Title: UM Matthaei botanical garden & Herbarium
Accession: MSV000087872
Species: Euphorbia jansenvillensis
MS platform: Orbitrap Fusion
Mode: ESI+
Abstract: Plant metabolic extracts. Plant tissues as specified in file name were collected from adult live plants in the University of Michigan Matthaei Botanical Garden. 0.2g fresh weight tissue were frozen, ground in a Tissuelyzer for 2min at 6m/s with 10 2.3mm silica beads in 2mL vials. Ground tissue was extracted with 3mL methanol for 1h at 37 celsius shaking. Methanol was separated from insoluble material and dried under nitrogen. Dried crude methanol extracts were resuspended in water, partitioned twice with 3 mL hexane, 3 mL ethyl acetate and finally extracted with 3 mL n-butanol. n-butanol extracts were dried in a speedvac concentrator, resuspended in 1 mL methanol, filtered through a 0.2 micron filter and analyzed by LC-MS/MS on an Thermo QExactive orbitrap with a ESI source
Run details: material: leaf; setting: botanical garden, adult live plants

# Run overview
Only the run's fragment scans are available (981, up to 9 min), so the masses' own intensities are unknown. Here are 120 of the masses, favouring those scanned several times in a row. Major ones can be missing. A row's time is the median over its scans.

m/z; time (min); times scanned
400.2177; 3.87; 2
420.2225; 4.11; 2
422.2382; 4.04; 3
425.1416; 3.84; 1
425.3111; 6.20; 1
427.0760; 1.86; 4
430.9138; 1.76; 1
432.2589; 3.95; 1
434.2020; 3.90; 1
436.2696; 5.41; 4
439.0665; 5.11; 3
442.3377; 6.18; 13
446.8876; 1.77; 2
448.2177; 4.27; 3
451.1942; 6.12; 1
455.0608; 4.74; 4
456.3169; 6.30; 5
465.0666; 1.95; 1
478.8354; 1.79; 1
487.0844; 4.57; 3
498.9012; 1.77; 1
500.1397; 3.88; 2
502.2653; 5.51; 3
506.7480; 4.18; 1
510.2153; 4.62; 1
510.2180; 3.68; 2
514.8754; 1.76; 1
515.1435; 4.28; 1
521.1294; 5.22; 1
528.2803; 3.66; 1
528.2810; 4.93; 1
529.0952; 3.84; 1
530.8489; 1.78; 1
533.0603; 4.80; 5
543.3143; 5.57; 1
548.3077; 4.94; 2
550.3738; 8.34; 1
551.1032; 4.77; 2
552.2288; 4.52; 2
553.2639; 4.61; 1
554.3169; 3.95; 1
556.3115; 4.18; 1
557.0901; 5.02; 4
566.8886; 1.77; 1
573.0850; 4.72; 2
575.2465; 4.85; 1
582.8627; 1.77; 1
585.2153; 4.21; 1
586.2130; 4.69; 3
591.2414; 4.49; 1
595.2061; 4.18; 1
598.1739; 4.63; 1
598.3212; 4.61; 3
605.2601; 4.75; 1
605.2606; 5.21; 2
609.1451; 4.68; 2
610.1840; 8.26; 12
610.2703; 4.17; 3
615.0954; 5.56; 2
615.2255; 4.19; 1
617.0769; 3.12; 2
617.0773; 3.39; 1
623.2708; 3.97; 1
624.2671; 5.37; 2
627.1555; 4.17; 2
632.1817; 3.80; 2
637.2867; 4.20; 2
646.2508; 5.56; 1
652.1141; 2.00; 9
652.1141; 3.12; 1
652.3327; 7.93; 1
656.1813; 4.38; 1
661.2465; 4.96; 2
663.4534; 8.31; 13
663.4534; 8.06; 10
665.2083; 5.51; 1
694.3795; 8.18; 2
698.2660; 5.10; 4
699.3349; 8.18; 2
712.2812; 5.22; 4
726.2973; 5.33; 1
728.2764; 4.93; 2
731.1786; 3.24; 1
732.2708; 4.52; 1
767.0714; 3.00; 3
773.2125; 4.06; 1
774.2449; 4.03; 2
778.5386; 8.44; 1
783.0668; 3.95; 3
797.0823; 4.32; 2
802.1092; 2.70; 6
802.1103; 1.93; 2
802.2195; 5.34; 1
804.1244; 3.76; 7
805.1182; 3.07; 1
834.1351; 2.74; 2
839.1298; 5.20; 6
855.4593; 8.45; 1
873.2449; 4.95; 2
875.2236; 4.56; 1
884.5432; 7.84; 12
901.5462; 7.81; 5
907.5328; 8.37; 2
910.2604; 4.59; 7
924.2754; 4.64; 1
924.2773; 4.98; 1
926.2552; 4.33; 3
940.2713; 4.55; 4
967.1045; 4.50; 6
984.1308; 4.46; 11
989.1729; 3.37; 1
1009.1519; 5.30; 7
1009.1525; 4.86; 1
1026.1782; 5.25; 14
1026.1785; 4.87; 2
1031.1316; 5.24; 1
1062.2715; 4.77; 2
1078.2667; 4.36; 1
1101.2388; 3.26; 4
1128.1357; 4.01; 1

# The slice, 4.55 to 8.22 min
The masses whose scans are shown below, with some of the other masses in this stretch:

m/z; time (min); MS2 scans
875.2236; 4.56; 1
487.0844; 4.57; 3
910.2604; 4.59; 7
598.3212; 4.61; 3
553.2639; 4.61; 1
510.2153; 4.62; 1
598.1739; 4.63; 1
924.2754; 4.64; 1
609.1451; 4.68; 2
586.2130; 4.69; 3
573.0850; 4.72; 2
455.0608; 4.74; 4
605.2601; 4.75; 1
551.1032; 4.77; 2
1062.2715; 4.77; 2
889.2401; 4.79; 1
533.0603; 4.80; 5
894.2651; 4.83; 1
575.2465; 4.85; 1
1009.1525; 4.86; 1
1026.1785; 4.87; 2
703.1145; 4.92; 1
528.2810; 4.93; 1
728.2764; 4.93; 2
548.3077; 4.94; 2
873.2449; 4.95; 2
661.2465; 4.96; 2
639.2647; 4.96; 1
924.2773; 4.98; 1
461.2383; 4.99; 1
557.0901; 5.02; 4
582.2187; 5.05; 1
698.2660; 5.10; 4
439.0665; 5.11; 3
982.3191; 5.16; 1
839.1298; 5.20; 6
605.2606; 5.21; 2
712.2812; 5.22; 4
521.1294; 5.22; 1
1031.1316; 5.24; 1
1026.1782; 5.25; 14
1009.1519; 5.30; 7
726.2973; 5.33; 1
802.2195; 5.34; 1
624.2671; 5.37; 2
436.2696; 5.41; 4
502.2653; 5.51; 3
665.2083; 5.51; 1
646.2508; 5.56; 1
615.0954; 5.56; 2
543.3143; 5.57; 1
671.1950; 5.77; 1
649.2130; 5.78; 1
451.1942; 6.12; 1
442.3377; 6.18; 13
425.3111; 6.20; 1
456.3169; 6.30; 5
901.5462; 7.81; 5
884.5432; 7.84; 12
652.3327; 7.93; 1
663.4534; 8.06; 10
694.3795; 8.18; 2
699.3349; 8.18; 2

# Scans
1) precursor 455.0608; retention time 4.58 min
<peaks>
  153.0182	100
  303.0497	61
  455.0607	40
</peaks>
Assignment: Ion C22H15O11+, likely [M+H]+ of C22H14O11; structure open. Confidence 0.97.
Structure candidates for C22H14O11 [M+H]+, most likely first:
O=C(Oc1c(-c2ccc(O)c(O)c2)oc2cc(O)cc(O)c2c1=O)c1cc(O)c(O)c(O)c1 0.10
O=C(Oc1cc(-c2oc3cc(O)cc(O)c3c(=O)c2O)ccc1O)c1cc(O)c(O)c(O)c1 0.05
O=C(Oc1cc(O)c2c(=O)c(O)c(-c3ccc(O)c(O)c3)oc2c1)c1cc(O)c(O)c(O)c1 0.04
O=C(Oc1c(-c2ccc(O)c(O)c2)oc2cc(O)cc(O)c2c1=O)c1c(O)cc(O)cc1O 0.03
other 0.78
Annotated peaks:
m/z 153.0182 C7H5O4+
m/z 303.0497 C15H11O7+
m/z 455.0607 C22H15O11+ (precursor)

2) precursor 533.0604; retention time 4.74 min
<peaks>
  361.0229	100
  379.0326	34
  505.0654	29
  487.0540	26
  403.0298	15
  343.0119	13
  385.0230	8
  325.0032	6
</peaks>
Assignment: Mass differences fit CO to 505.0654, CH2O2 to 487.0540. Ranked ion formulas (unconfirmed): C20H23O13P2+ 0.23.

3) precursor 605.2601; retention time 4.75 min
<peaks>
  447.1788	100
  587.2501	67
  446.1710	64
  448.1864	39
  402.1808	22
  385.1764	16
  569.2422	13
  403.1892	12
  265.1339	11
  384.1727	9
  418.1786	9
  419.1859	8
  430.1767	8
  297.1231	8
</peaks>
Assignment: Ion formula probably C32H37N4O8+. Confidence 0.54.
Annotated peaks:
m/z 265.1339 C17H17N2O+
m/z 297.1231 C17H17N2O3+
m/z 385.1764 C21H25N2O5+
m/z 402.1808 C24H24N3O3+
m/z 419.1859 C26H27O5+
m/z 430.1767 C25H24N3O4+
m/z 446.1710 C25H24N3O5+
m/z 448.1864 C25H26N3O5+
m/z 569.2422 C32H33N4O6+
m/z 587.2501 C32H35N4O7+

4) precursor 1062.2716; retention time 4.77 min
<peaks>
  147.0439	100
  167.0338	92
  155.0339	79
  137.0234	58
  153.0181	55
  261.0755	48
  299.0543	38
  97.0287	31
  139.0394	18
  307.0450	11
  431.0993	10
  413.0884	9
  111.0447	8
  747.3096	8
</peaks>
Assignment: Ion formula probably C45H53NNaO27+. Another ion of the same compound would help confirm this. Confidence 0.57.
Annotated peaks:
m/z 97.0287 C5H5O2+
m/z 111.0447 C6H7O2+
m/z 137.0234 C7H5O3+
m/z 139.0394 C7H7O3+
m/z 147.0439 C9H7O2+
m/z 153.0181 C7H5O4+
m/z 155.0339 C7H7O4+
m/z 167.0338 C8H7O4+
m/z 261.0755 C14H13O5+
m/z 307.0450 C14H11O8+

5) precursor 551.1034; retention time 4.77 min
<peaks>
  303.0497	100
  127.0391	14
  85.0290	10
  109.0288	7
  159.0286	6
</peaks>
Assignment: Quercetin 3-O-malonylglucoside, C24H22O15, [M+H]+, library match (level 2). SMILES O=C(O)CC(=O)OCC1OC(Oc2c(-c3ccc(O)c(O)c3)oc3cc(O)cc(O)c3c2=O)C(O)C(O)C1O Stereochemistry is not determined.
Annotated peaks:
m/z 85.0290 C4H5O2+
m/z 109.0288 C6H5O2+
m/z 127.0391 C6H7O3+
m/z 159.0286 C6H7O5+
m/z 303.0497 C15H11O7+

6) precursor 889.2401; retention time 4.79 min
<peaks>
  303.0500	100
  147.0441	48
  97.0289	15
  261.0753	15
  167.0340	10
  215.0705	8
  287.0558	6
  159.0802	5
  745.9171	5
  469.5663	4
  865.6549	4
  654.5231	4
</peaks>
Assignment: The ion is C41H45O22+. Confidence 0.99.
Annotated peaks:
m/z 97.0289 C5H5O2+
m/z 147.0441 C9H7O2+
m/z 159.0802 C11H11O+
m/z 167.0340 C8H7O4+
m/z 215.0705 C13H11O3+
m/z 261.0753 C14H13O5+
m/z 287.0558 C15H11O6+
m/z 303.0500 C15H11O7+

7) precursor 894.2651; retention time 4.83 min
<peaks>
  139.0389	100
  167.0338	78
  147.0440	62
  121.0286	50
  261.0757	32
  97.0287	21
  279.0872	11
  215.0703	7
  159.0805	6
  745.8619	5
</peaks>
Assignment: Ion formula probably C40H48NO22+. Another ion of the same compound would help confirm this. Confidence 0.63.
Annotated peaks:
m/z 97.0287 C5H5O2+
m/z 121.0286 C7H5O2+
m/z 139.0389 C7H7O3+
m/z 147.0440 C9H7O2+
m/z 159.0805 C11H11O+
m/z 167.0338 C8H7O4+
m/z 215.0703 C13H11O3+
m/z 261.0757 C14H13O5+
m/z 279.0872 C14H15O6+

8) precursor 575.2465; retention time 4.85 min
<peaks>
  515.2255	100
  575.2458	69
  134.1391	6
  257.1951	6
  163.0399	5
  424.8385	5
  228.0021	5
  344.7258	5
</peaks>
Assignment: Ion formula probably C28H40NaO11+. Confidence 0.65.
Annotated peaks:
m/z 163.0399 C9H7O3+
m/z 515.2255 C26H36NaO9+
m/z 575.2458 C28H40NaO11+ (precursor)

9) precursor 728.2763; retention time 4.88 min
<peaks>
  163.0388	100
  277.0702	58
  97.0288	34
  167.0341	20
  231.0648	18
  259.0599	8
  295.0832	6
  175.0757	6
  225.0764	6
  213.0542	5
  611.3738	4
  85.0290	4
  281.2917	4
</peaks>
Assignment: Ion C33H46NO17+, likely [M+NH4]+ of C33H42O17; structure open. Confidence 0.93. Class: Cinnamic acids and derivatives.
Annotated peaks:
m/z 85.0290 C4H5O2+
m/z 97.0288 C5H5O2+
m/z 163.0388 C9H7O3+
m/z 167.0341 C8H7O4+
m/z 175.0757 C11H11O2+
m/z 213.0542 C13H9O3+
m/z 225.0764 C11H13O5+
m/z 231.0648 C13H11O4+
m/z 259.0599 C14H11O5+
m/z 277.0702 C14H13O6+

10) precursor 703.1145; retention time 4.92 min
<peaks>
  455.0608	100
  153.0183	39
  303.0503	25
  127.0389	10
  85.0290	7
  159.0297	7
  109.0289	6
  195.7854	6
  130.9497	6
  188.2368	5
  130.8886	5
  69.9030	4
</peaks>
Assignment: Ion formula probably C31H27O19+. Confidence 0.55.
Annotated peaks:
m/z 85.0290 C4H5O2+
m/z 109.0289 C6H5O2+
m/z 127.0389 C6H7O3+
m/z 153.0183 C7H5O4+
m/z 159.0297 C6H7O5+
m/z 303.0503 C15H11O7+
m/z 455.0608 C22H15O11+

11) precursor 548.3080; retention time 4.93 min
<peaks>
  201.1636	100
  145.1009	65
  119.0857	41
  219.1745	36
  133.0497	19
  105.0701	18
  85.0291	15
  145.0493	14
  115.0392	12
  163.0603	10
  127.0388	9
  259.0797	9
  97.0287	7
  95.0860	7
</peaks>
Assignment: Ion C26H46NO11+, likely [M+NH4]+ of C26H42O11; structure open. Confidence 0.95. Class: Prenol lipids.
Annotated peaks:
m/z 85.0291 C4H5O2+
m/z 95.0860 C7H11+
m/z 97.0287 C5H5O2+
m/z 105.0701 C8H9+
m/z 115.0392 C5H7O3+
m/z 119.0857 C9H11+
m/z 127.0388 C6H7O3+
m/z 133.0497 C5H9O4+
m/z 145.0493 C6H9O4+
m/z 145.1009 C11H13+
m/z 163.0603 C6H11O5+
m/z 201.1636 C15H21+
m/z 219.1745 C15H23O+

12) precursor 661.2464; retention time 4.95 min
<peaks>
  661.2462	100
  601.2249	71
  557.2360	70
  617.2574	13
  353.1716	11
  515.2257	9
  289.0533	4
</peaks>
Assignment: Ion C31H42NaO14+, likely [M+Na]+ of C31H42O14; structure open. Confidence 0.96.
Annotated peaks:
m/z 289.0533 C9H14NaO9+
m/z 353.1716 C20H26NaO4+
m/z 601.2249 C29H38NaO12+
m/z 617.2574 C30H42NaO12+
m/z 661.2462 C31H42NaO14+ (precursor)

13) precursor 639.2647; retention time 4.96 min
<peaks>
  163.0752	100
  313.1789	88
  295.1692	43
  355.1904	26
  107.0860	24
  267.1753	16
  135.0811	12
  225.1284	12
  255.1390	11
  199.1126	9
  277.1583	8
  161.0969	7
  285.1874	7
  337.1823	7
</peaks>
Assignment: Comes out with scan 12, and the two masses fit one molecule, C31H42O14, as [M+Na]+ there and [M+H]+ here. The ion is then C31H43O14+.
Annotated peaks:
m/z 107.0860 C8H11+
m/z 135.0811 C9H11O+
m/z 161.0969 C11H13O+
m/z 163.0752 C10H11O2+
m/z 199.1126 C14H15O+
m/z 225.1284 C16H17O+
m/z 255.1390 C17H19O2+
m/z 267.1753 C19H23O+
m/z 277.1583 C20H21O+
m/z 295.1692 C20H23O2+
m/z 313.1789 C20H25O3+
m/z 355.1904 C22H27O4+

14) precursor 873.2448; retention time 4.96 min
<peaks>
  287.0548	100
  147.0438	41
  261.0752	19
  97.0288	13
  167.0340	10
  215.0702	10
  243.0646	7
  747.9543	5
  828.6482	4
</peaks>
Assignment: Ion C41H45O21+, likely [M+H]+ of C41H44O21; structure open. Confidence 0.95. Class: Flavonoids.
Structure candidates for C41H44O21 [M+H]+, most likely first:
CC1OC(OCC2OC(Oc3c(-c4ccc(O)cc4)oc4cc(O)cc(O)c4c3=O)C(OC3OCC(O)(COC(=O)C=Cc4ccc(O)cc4)C3O)C(O)C2O)C(O)C(O)C1O (in silico) 0.11
CC1OC(Oc2cc(O)c3c(=O)c(OC4OCC(O)C(O)C4OC4OC(COC(=O)C=Cc5ccc(O)cc5)C(O)C(O)C4O)c(-c4ccc(O)cc4)oc3c2)C(O)C(O)C1O 0.04
other 0.85
Annotated peaks:
m/z 97.0288 C5H5O2+
m/z 147.0438 C9H7O2+
m/z 167.0340 C8H7O4+
m/z 215.0702 C13H11O3+
m/z 243.0646 C14H11O4+
m/z 261.0752 C14H13O5+
m/z 287.0548 C15H11O6+

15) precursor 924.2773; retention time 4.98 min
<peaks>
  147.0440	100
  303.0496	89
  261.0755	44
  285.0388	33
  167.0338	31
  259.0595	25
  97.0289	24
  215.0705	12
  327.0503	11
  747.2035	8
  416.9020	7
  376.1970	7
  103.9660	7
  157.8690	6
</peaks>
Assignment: Ion formula probably C41H50NO23+. Another ion of the same compound would help confirm this. Confidence 0.64.
Annotated peaks:
m/z 97.0289 C5H5O2+
m/z 147.0440 C9H7O2+
m/z 167.0338 C8H7O4+
m/z 215.0705 C13H11O3+
m/z 259.0595 C14H11O5+
m/z 261.0755 C14H13O5+
m/z 285.0388 C15H9O6+
m/z 303.0496 C15H11O7+
m/z 327.0503 C17H11O7+
m/z 376.1970 C17H30NO8+

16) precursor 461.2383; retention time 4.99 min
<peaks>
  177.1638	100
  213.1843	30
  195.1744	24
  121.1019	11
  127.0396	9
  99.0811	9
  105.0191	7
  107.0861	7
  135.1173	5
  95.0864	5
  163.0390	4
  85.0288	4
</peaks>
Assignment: Ion C22H37O10+, likely [M+H]+ of C22H36O10; structure open. Confidence 0.75.
Annotated peaks:
m/z 85.0288 C4H5O2+
m/z 95.0864 C7H11+
m/z 99.0811 C6H11O+
m/z 105.0191 C3H5O4+
m/z 107.0861 C8H11+
m/z 121.1019 C9H13+
m/z 127.0396 C6H7O3+
m/z 135.1173 C10H15+
m/z 163.0390 C9H7O3+
m/z 177.1638 C13H21+
m/z 195.1744 C13H23O+
m/z 213.1843 C13H25O2+

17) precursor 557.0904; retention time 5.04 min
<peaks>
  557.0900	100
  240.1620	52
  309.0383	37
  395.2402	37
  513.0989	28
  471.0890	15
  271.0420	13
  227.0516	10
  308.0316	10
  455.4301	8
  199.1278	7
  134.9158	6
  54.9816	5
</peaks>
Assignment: Ion C24H22NaO14+, likely [M+Na]+ of C24H22O14; structure open. Confidence 0.77.
Structure candidates for C24H22O14 [M+Na]+, most likely first:
UNII-Y21Y84KXUM, O=C(O)CC(=O)OCC1OC(Oc2c(-c3ccc(O)cc3)oc3cc(O)cc(O)c3c2=O)C(O)C(O)C1O 0.10
O=C(O)CC(=O)OCC1OC(Oc2cc(O)cc3oc(-c4ccc(O)c(O)c4)cc(=O)c23)C(O)C(O)C1O 0.05
other 0.85
Annotated peaks:
m/z 227.0516 C8H12NaO6+
m/z 271.0420 C9H12NaO8+
m/z 471.0890 C21H20NaO11+
m/z 513.0989 C23H22NaO12+
m/z 557.0900 C24H22NaO14+ (precursor)

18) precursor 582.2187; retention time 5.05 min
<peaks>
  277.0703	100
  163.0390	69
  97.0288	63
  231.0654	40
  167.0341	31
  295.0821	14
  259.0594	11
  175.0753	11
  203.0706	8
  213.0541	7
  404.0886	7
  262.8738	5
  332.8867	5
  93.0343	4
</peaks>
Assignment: Ion C27H36NO13+, likely [M+NH4]+ of C27H32O13; structure open. Confidence 0.98.
Annotated peaks:
m/z 93.0343 C6H5O+
m/z 97.0288 C5H5O2+
m/z 163.0390 C9H7O3+
m/z 167.0341 C8H7O4+
m/z 175.0753 C11H11O2+
m/z 203.0706 C12H11O3+
m/z 213.0541 C13H9O3+
m/z 231.0654 C13H11O4+
m/z 259.0594 C14H11O5+
m/z 277.0703 C14H13O6+
m/z 295.0821 C14H15O7+

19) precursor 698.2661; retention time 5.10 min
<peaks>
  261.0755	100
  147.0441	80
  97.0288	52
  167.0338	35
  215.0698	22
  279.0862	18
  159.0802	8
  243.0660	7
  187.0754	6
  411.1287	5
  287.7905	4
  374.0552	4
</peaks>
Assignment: Ion formula probably C32H44NO16+. Confidence 0.72.
Annotated peaks:
m/z 97.0288 C5H5O2+
m/z 147.0441 C9H7O2+
m/z 159.0802 C11H11O+
m/z 167.0338 C8H7O4+
m/z 187.0754 C12H11O2+
m/z 215.0698 C13H11O3+
m/z 243.0660 C14H11O4+
m/z 261.0755 C14H13O5+
m/z 279.0862 C14H15O6+
m/z 374.0552 C10H16NO14+
m/z 411.1287 C19H23O10+

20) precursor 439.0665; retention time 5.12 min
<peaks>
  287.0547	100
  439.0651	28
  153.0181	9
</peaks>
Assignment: Ranked ion formulas (unconfirmed): C17H20NaO10S+ 0.13.

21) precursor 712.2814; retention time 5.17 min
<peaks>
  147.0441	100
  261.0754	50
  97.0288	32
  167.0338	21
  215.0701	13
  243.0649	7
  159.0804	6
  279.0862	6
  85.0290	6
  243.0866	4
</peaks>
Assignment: Ion formula probably C33H46NO16+. Another ion of the same compound would help confirm this. Confidence 0.65.
Annotated peaks:
m/z 85.0290 C4H5O2+
m/z 97.0288 C5H5O2+
m/z 147.0441 C9H7O2+
m/z 159.0804 C11H11O+
m/z 167.0338 C8H7O4+
m/z 215.0701 C13H11O3+
m/z 243.0649 C14H11O4+
m/z 243.0866 C11H15O6+
m/z 261.0754 C14H13O5+
m/z 279.0862 C14H15O6+

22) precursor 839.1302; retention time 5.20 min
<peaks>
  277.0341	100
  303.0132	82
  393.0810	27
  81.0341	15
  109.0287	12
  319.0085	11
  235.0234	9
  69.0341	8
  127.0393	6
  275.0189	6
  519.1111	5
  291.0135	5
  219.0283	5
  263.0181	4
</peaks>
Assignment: The ion is C38H31O22+. Confidence 0.98. Class: Tannins.
Annotated peaks:
m/z 69.0341 C4H5O+
m/z 81.0341 C5H5O+
m/z 109.0287 C6H5O2+
m/z 127.0393 C6H7O3+
m/z 219.0283 C11H7O5+
m/z 235.0234 C11H7O6+
m/z 263.0181 C12H7O7+
m/z 275.0189 C13H7O7+
m/z 277.0341 C13H9O7+
m/z 291.0135 C13H7O8+
m/z 393.0810 C18H17O10+
m/z 519.1111 C24H23O13+

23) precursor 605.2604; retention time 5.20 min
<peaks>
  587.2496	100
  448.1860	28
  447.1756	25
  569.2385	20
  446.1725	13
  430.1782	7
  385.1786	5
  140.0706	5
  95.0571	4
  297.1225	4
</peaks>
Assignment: Ion formula probably C32H37N4O8+. This scan alone may not settle the call. Confidence 0.69.
Annotated peaks:
m/z 140.0706 C7H10NO2+
m/z 297.1225 C17H17N2O3+
m/z 446.1725 C25H24N3O5+
m/z 447.1756 C22H27N2O8+
m/z 448.1860 C25H26N3O5+
m/z 569.2385 C32H33N4O6+
m/z 587.2496 C32H35N4O7+

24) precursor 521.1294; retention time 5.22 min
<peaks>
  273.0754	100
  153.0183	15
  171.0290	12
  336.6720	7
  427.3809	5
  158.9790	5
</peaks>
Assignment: Ion C24H25O13+, likely [M+H]+ of C24H24O13; structure open. Confidence 0.95. Class: Flavonoids.
Structure candidates for C24H24O13 [M+H]+, most likely first:
O=C(O)CC(=O)OCC1OC(Oc2cc(O)c3c(c2)OC(c2ccc(O)cc2)CC3=O)C(O)C(O)C1O 0.48
O=C(O)CC(=O)OCC1OC(Oc2ccc(C3CC(=O)c4c(O)cc(O)cc4O3)cc2)C(O)C(O)C1O (in silico) 0.04
other 0.48
Annotated peaks:
m/z 153.0183 C7H5O4+
m/z 171.0290 C7H7O5+
m/z 273.0754 C15H13O5+

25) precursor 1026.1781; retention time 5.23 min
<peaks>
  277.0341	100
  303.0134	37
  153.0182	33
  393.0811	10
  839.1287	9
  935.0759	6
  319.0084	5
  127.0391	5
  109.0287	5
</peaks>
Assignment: Ion formula probably C45H40NO27+. Confidence 0.51.
Annotated peaks:
m/z 109.0287 C6H5O2+
m/z 127.0391 C6H7O3+
m/z 153.0182 C7H5O4+
m/z 277.0341 C13H9O7+
m/z 393.0811 C18H17O10+
m/z 839.1287 C38H31O22+

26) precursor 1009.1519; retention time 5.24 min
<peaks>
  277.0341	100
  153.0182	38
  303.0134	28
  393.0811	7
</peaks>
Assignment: Ion formula probably C45H37O27+. Another ion of the same compound would help confirm this. Confidence 0.78.
Annotated peaks:
m/z 153.0182 C7H5O4+
m/z 277.0341 C13H9O7+
m/z 393.0811 C18H17O10+

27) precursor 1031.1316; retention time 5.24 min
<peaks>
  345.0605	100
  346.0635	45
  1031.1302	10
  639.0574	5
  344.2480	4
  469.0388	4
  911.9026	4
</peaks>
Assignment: Ion formula probably C45H36NaO27+. Confidence 0.80. Class: Tannins. Another ion of the same compound would help confirm this.
Annotated peaks:
m/z 345.0605 C17H13O8+
m/z 1031.1302 C45H36NaO27+ (precursor)

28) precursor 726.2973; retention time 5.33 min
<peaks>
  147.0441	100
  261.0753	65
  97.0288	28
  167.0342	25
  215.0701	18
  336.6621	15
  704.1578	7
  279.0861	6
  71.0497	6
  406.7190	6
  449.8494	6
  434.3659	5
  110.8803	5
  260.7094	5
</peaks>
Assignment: Ion formula probably C34H48NO16+. Confidence 0.55.
Structure candidates for C34H44O16 [M+NH4]+, most likely first:
CC(=O)OCC1(O)C(OC(C)=O)CC2C(COC3OC(CO)C(O)C(O)C3OC(=O)C=Cc3ccc(O)cc3)=COC(OC(=O)CC(C)C)C21 0.19
other 0.81
Annotated peaks:
m/z 71.0497 C4H7O+
m/z 97.0288 C5H5O2+
m/z 147.0441 C9H7O2+
m/z 167.0342 C8H7O4+
m/z 215.0701 C13H11O3+
m/z 261.0753 C14H13O5+
m/z 279.0861 C14H15O6+

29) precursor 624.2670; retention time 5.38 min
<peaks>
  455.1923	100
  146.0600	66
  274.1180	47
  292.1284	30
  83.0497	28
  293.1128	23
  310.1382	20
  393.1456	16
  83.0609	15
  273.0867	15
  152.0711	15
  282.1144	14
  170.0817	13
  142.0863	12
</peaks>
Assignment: Ion formula probably C30H42NO13+. This scan alone may not settle the call. Confidence 0.72.
Structure candidates for C30H38O13 [M+NH4]+, most likely first:
OCC1OC(OC2C(OCC=Cc3ccc(O)cc3)OC(CO)C(OCC=Cc3ccc(O)cc3)C2O)C(O)C(O)C1O 0.09
OCC1OC(OC2C(OCC=Cc3ccc(O)cc3)OC(COCC=Cc3ccc(O)cc3)C(O)C2O)C(O)C(O)C1O 0.07
other 0.84
Annotated peaks:
m/z 83.0497 C5H7O+
m/z 142.0863 C7H12NO2+
m/z 146.0600 C9H8NO+
m/z 152.0711 C8H10NO2+
m/z 170.0817 C8H12NO3+
m/z 455.1923 C22H31O10+

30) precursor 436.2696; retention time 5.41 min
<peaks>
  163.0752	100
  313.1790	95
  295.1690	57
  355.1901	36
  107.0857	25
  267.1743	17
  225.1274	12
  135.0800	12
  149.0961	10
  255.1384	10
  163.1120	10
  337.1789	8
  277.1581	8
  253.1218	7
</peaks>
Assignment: By mass alone: 163.1120 C11H15O+, 107.0857 C8H11+.

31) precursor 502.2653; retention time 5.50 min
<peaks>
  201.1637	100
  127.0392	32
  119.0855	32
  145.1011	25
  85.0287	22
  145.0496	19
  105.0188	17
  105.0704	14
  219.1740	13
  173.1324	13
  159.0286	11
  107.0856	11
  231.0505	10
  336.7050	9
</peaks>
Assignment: Ion C24H40NO10+, likely [M+NH4]+ of C24H36O10; structure open. Confidence 0.95. Class: Prenol lipids.
Annotated peaks:
m/z 85.0287 C4H5O2+
m/z 105.0188 C3H5O4+
m/z 105.0704 C8H9+
m/z 107.0856 C8H11+
m/z 119.0855 C9H11+
m/z 127.0392 C6H7O3+
m/z 145.0496 C6H9O4+
m/z 145.1011 C11H13+
m/z 159.0286 C6H7O5+
m/z 173.1324 C13H17+
m/z 201.1637 C15H21+
m/z 219.1740 C15H23O+
m/z 231.0505 C9H11O7+

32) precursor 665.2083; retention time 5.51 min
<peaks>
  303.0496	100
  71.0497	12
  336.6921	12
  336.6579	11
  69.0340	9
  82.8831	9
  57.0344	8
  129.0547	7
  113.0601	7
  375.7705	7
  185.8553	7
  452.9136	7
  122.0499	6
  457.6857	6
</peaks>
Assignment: The ion is C31H37O16+. Confidence 0.90. Class: Flavonoids.
Annotated peaks:
m/z 57.0344 C3H5O+
m/z 69.0340 C4H5O+
m/z 71.0497 C4H7O+
m/z 113.0601 C6H9O2+
m/z 129.0547 C6H9O3+
m/z 303.0496 C15H11O7+

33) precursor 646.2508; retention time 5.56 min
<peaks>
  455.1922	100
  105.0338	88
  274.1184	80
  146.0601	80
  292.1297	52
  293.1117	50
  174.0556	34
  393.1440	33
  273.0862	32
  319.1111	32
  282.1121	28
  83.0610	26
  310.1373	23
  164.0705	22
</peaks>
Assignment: By mass alone: 83.0610 C4H7N2+.

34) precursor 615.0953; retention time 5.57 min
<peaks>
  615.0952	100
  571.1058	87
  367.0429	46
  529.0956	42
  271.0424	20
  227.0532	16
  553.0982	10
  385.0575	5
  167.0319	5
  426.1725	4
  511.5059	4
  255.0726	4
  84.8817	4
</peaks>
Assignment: Ion C26H24NaO16+, likely [M+Na]+ of C26H24O16; structure open. Confidence 0.98.
Annotated peaks:
m/z 167.0319 C6H8NaO4+
m/z 227.0532 C8H12NaO6+
m/z 271.0424 C9H12NaO8+
m/z 367.0429 C17H12NaO8+
m/z 529.0956 C23H22NaO13+
m/z 553.0982 C25H22NaO13+
m/z 571.1058 C25H24NaO14+
m/z 615.0952 C26H24NaO16+ (precursor)

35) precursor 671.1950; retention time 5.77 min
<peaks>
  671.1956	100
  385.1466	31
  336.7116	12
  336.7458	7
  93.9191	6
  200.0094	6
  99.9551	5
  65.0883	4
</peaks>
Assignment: Ion formula probably C31H36NaO15+. Another ion of the same compound would help confirm this.

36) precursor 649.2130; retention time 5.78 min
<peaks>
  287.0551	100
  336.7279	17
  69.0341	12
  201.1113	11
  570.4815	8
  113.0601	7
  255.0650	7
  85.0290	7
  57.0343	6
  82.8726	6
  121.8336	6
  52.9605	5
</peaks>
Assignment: Ion formula probably C31H37O15+. Confidence 0.74.
Annotated peaks:
m/z 57.0343 C3H5O+
m/z 69.0341 C4H5O+
m/z 85.0290 C4H5O2+
m/z 113.0601 C6H9O2+
m/z 201.1113 C10H17O4+
m/z 255.0650 C15H11O4+
m/z 287.0551 C15H11O6+

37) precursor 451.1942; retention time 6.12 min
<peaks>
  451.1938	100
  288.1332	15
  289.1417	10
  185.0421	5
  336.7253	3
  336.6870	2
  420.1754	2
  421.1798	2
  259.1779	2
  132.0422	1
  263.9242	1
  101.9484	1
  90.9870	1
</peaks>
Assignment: [M+Na]+ of C21H32O9; a weak lead is CCCCOCC=Cc1cc(OC)c(OC2OC(CO)C(O)C(O)C2O)c(OC)c1 or something close to it. Confidence 0.63.
Annotated peaks:
m/z 185.0421 C6H10NaO5+
m/z 288.1332 C15H21NaO4+•
m/z 289.1417 C15H22NaO4+
m/z 420.1754 C20H29NaO8+•
m/z 451.1938 C21H32NaO9+ (precursor)

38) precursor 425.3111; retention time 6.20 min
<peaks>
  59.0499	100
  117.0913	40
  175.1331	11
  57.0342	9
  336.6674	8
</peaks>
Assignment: PPG (7), CC(O)COC(C)COC(C)COC(C)COC(C)COC(C)COC(C)CO; C21H44O8, [M+H]+. No standard was run. Confidence 0.96. Class: Organooxygen compounds.
Structure candidates for C21H44O8 [M+H]+, most likely first:
PPG (7), CC(O)COC(C)COC(C)COC(C)COC(C)COC(C)COC(C)CO 0.96
other 0.04
Annotated peaks:
m/z 57.0342 C3H5O+
m/z 59.0499 C3H7O+
m/z 117.0913 C6H13O2+
m/z 175.1331 C9H19O3+

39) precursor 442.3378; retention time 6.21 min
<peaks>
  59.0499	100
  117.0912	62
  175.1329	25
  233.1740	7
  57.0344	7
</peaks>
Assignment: Appears at about the same time as scan 38, and together they fit one molecule, C21H44O8, as [M+H]+ there and [M+NH4]+ here. Likely PPG (7), CC(O)COC(C)COC(C)COC(C)COC(C)COC(C)COC(C)CO (C21H44O8, [M+NH4]+). Confidence 0.86. Class: Organooxygen compounds.
Structure candidates for C21H44O8 [M+NH4]+, most likely first:
PPG (7), CC(O)COC(C)COC(C)COC(C)COC(C)COC(C)COC(C)CO 0.86
CC(O)COCC(C)OCC(C)OCC(C)OCC(C)OCC(C)OCC(C)O 0.03
other 0.11
Annotated peaks:
m/z 57.0344 C3H5O+
m/z 59.0499 C3H7O+
m/z 117.0912 C6H13O2+
m/z 175.1329 C9H19O3+
m/z 233.1740 C12H25O4+

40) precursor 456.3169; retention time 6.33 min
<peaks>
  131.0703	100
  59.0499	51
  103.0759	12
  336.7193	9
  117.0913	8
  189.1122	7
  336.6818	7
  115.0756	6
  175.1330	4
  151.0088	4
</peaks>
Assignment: Ion C21H46NO9+, likely [M+NH4]+ of C21H42O9; structure open. Confidence 0.98.
Structure candidates for C21H42O9 [M+NH4]+, most likely first:
CC(O)COC(C)COC(C)COC(C)COC(C)COC(C)COC(C)C(=O)O (in silico) 0.15
CC(O)COC(C)COC(C)COC(C)COC(C)COC(C)COCCC(=O)O 0.05
other 0.80
Annotated peaks:
m/z 59.0499 C3H7O+
m/z 103.0759 C5H11O2+
m/z 115.0756 C6H11O2+
m/z 117.0913 C6H13O2+
m/z 131.0703 C6H11O3+
m/z 175.1330 C9H19O3+
m/z 189.1122 C9H17O4+

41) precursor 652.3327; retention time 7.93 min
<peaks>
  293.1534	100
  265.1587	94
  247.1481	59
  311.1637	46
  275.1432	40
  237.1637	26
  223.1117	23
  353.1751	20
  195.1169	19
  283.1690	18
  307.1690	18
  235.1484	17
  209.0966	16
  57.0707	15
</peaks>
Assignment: Ranked ion formulas (unconfirmed): C33H50NO12+ 0.57. If right, neutral C33H46O12, [M+NH4]+. Assuming C33H50NO12+: assigned ions: 353.1751 C22H25O4+, 311.1637 C20H23O3+, 307.1690 C21H23O2+, 293.1534 C20H21O2+, 283.1690 C19H23O2+, 275.1432 C20H19O+, 265.1587 C19H21O+, 247.1481 C19H19+, 237.1637 C18H21+, 235.1484 C18H19+, 223.1117 C16H15O+, 209.0966 C15H13O+, 195.1169 C15H15+, 57.0707 C4H9+.

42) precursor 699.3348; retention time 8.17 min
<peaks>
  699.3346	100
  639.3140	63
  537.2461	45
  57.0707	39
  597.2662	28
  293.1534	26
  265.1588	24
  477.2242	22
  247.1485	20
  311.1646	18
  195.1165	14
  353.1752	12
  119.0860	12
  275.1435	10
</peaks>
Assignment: Mass differences fit C2H4O2 to 639.3140. By mass alone: 119.0860 C9H11+, 57.0707 C4H9+. Ranked ion formulas (unconfirmed): C31H56O15P+ 0.25; C36H52NaO12+ 0.09.

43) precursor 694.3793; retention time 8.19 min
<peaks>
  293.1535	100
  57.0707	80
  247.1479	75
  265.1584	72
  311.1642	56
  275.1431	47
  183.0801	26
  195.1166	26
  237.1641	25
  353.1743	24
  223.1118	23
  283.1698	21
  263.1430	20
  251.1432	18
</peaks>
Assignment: Ranked ion formulas (unconfirmed): C36H56NO12+ 0.56. If right, neutral C36H52O12, [M+NH4]+. Assuming C36H56NO12+: fragment formulas: 353.1743 C22H25O4+, 311.1642 C20H23O3+, 293.1535 C20H21O2+, 283.1698 C19H23O2+, 275.1431 C20H19O+, 265.1584 C19H21O+, 263.1430 C19H19O+, 251.1432 C18H19O+, 247.1479 C19H19+, 237.1641 C18H21+, 223.1118 C16H15O+, 195.1166 C15H15+, 183.0801 C13H11O+, 57.0707 C4H9+.

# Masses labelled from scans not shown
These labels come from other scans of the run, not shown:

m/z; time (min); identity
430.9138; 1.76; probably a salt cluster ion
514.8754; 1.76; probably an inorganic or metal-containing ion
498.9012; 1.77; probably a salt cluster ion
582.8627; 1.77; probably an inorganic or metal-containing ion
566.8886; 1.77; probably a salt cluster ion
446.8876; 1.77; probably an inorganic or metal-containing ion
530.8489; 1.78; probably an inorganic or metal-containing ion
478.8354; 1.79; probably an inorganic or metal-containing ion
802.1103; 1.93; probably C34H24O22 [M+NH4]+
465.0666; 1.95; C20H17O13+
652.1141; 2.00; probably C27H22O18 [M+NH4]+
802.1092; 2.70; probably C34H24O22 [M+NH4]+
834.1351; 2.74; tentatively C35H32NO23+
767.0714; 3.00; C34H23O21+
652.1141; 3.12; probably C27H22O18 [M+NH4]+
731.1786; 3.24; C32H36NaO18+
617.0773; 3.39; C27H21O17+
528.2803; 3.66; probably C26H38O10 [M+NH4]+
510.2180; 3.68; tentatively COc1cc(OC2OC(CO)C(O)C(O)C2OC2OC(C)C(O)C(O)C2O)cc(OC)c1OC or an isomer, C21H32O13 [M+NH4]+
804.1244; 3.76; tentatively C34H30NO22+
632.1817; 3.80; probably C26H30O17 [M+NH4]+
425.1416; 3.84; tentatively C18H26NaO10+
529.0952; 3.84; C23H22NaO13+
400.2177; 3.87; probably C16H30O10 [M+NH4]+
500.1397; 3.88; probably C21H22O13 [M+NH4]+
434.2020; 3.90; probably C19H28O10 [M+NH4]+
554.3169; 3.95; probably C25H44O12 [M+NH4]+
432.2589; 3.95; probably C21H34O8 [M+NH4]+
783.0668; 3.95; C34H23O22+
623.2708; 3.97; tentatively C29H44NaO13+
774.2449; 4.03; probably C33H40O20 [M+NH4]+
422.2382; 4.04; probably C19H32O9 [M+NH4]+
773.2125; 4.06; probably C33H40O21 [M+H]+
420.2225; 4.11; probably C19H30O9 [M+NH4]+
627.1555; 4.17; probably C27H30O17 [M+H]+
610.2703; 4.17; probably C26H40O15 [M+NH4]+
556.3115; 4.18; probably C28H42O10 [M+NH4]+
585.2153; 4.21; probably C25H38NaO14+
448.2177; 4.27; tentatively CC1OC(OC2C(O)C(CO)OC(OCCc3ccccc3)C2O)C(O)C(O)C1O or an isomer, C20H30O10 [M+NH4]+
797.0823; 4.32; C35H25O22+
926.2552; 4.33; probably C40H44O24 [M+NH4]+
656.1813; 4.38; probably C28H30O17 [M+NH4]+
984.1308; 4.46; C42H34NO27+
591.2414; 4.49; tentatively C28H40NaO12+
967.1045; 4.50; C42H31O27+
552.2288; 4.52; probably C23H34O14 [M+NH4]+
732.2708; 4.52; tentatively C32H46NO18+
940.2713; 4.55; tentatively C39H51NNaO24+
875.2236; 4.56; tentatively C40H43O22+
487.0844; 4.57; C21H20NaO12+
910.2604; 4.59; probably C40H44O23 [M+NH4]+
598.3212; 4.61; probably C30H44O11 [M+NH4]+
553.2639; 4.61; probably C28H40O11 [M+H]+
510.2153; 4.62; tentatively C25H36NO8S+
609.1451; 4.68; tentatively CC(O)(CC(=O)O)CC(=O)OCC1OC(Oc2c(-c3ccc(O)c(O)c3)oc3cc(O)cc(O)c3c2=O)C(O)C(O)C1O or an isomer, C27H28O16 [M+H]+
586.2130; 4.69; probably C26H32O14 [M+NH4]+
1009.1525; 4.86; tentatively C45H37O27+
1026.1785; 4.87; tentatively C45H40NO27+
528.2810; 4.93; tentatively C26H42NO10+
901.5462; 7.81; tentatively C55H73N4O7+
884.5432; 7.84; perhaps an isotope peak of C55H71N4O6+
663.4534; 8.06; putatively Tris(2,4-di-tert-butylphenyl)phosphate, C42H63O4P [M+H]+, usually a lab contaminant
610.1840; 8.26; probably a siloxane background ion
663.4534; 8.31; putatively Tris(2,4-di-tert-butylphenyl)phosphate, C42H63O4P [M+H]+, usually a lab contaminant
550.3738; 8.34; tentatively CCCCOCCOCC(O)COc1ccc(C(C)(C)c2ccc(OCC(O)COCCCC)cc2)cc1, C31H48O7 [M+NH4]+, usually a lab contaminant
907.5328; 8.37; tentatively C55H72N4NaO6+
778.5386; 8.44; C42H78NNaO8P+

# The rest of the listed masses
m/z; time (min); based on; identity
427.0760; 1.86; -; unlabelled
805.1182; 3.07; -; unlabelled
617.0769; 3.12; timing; probably [M+H-H2O]+ of the molecule that gives 652.1141 (C27H22O18)
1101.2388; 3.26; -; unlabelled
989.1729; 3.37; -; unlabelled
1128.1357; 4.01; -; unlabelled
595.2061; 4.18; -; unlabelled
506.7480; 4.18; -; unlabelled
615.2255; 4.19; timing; probably [M+Na]+ of the molecule that gives 610.2703 (C26H40O15)
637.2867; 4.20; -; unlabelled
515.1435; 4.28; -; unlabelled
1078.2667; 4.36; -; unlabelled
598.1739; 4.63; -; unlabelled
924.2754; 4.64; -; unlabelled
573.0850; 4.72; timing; probably [M+Na]+ of the molecule that gives 551.1032 (putatively Quercetin 3-O-malonylglucoside or an isomer)
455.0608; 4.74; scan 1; probably C22H14O11 [M+H]+
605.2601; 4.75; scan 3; tentatively C32H37N4O8+
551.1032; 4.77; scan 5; putatively Quercetin 3-O-malonylglucoside or an isomer, C24H22O15 [M+H]+
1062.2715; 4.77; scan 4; tentatively C45H53NNaO27+
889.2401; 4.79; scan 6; C41H45O22+
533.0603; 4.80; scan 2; unlabelled
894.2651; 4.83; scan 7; tentatively C40H48NO22+
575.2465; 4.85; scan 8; tentatively C28H40NaO11+
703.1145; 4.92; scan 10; tentatively C31H27O19+
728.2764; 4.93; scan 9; probably C33H42O17 [M+NH4]+
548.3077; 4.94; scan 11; probably C26H42O11 [M+NH4]+
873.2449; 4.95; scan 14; probably C41H44O21 [M+H]+
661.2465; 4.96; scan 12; probably C31H42O14 [M+Na]+
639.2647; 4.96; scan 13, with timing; probably [M+H]+ of the molecule that gives 661.2465 (C31H42O14)
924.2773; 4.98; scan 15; tentatively C41H50NO23+
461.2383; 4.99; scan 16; probably C22H36O10 [M+H]+
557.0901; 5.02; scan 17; probably C24H22O14 [M+Na]+
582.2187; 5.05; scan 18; probably C27H32O13 [M+NH4]+
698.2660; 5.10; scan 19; tentatively C32H44NO16+
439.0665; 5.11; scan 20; unlabelled
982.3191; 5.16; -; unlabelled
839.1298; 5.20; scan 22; C38H31O22+
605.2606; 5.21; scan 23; tentatively C32H37N4O8+
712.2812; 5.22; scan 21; tentatively C33H46NO16+
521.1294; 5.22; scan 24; probably C24H24O13 [M+H]+
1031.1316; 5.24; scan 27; tentatively C45H36NaO27+
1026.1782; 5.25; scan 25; tentatively C45H40NO27+
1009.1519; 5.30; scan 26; tentatively C45H37O27+
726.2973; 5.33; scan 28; tentatively C34H48NO16+
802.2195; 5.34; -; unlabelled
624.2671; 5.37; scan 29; tentatively C30H42NO13+
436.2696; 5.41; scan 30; unlabelled
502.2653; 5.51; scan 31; probably C24H36O10 [M+NH4]+
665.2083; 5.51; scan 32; C31H37O16+
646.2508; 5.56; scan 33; unlabelled
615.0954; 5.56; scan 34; probably C26H24O16 [M+Na]+
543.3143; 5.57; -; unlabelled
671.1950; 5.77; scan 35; tentatively C31H36NaO15+
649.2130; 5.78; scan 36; tentatively C31H37O15+
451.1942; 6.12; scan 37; tentatively CCCCOCC=Cc1cc(OC)c(OC2OC(CO)C(O)C(O)C2O)c(OC)c1 or an isomer, C21H32O9 [M+Na]+
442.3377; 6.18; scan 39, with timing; probably [M+NH4]+ of the molecule that gives 425.3111 (PPG (7)), usually a lab contaminant
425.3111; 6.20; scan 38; PPG (7), C21H44O8 [M+H]+, usually a lab contaminant
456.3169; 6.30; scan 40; probably C21H42O9 [M+NH4]+
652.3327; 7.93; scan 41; unlabelled
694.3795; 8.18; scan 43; unlabelled
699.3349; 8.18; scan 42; unlabelled
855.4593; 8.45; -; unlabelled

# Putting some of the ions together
- At 3.12 min, 2 masses probably come from one molecule, C27H22O18: 652.1141 [M+NH4]+ and 617.0769 [M+H-H2O]+.
- At 4.17 min, 2 masses probably come from one molecule, C26H40O15: 610.2703 [M+NH4]+ and 615.2255 [M+Na]+.
- At 4.77 min, 2 masses probably come from one molecule, putatively Quercetin 3-O-malonylglucoside or an isomer (C24H22O15): 551.1032 [M+H]+ and 573.0850 [M+Na]+.
- At 4.96 min, 2 masses probably come from one molecule, C31H42O14: 661.2465 [M+Na]+ and 639.2647 [M+H]+.
- At 6.20 min, 2 masses probably come from one molecule, PPG (7) (C21H44O8), usually a lab contaminant: 425.3111 [M+H]+ and 442.3377 [M+NH4]+.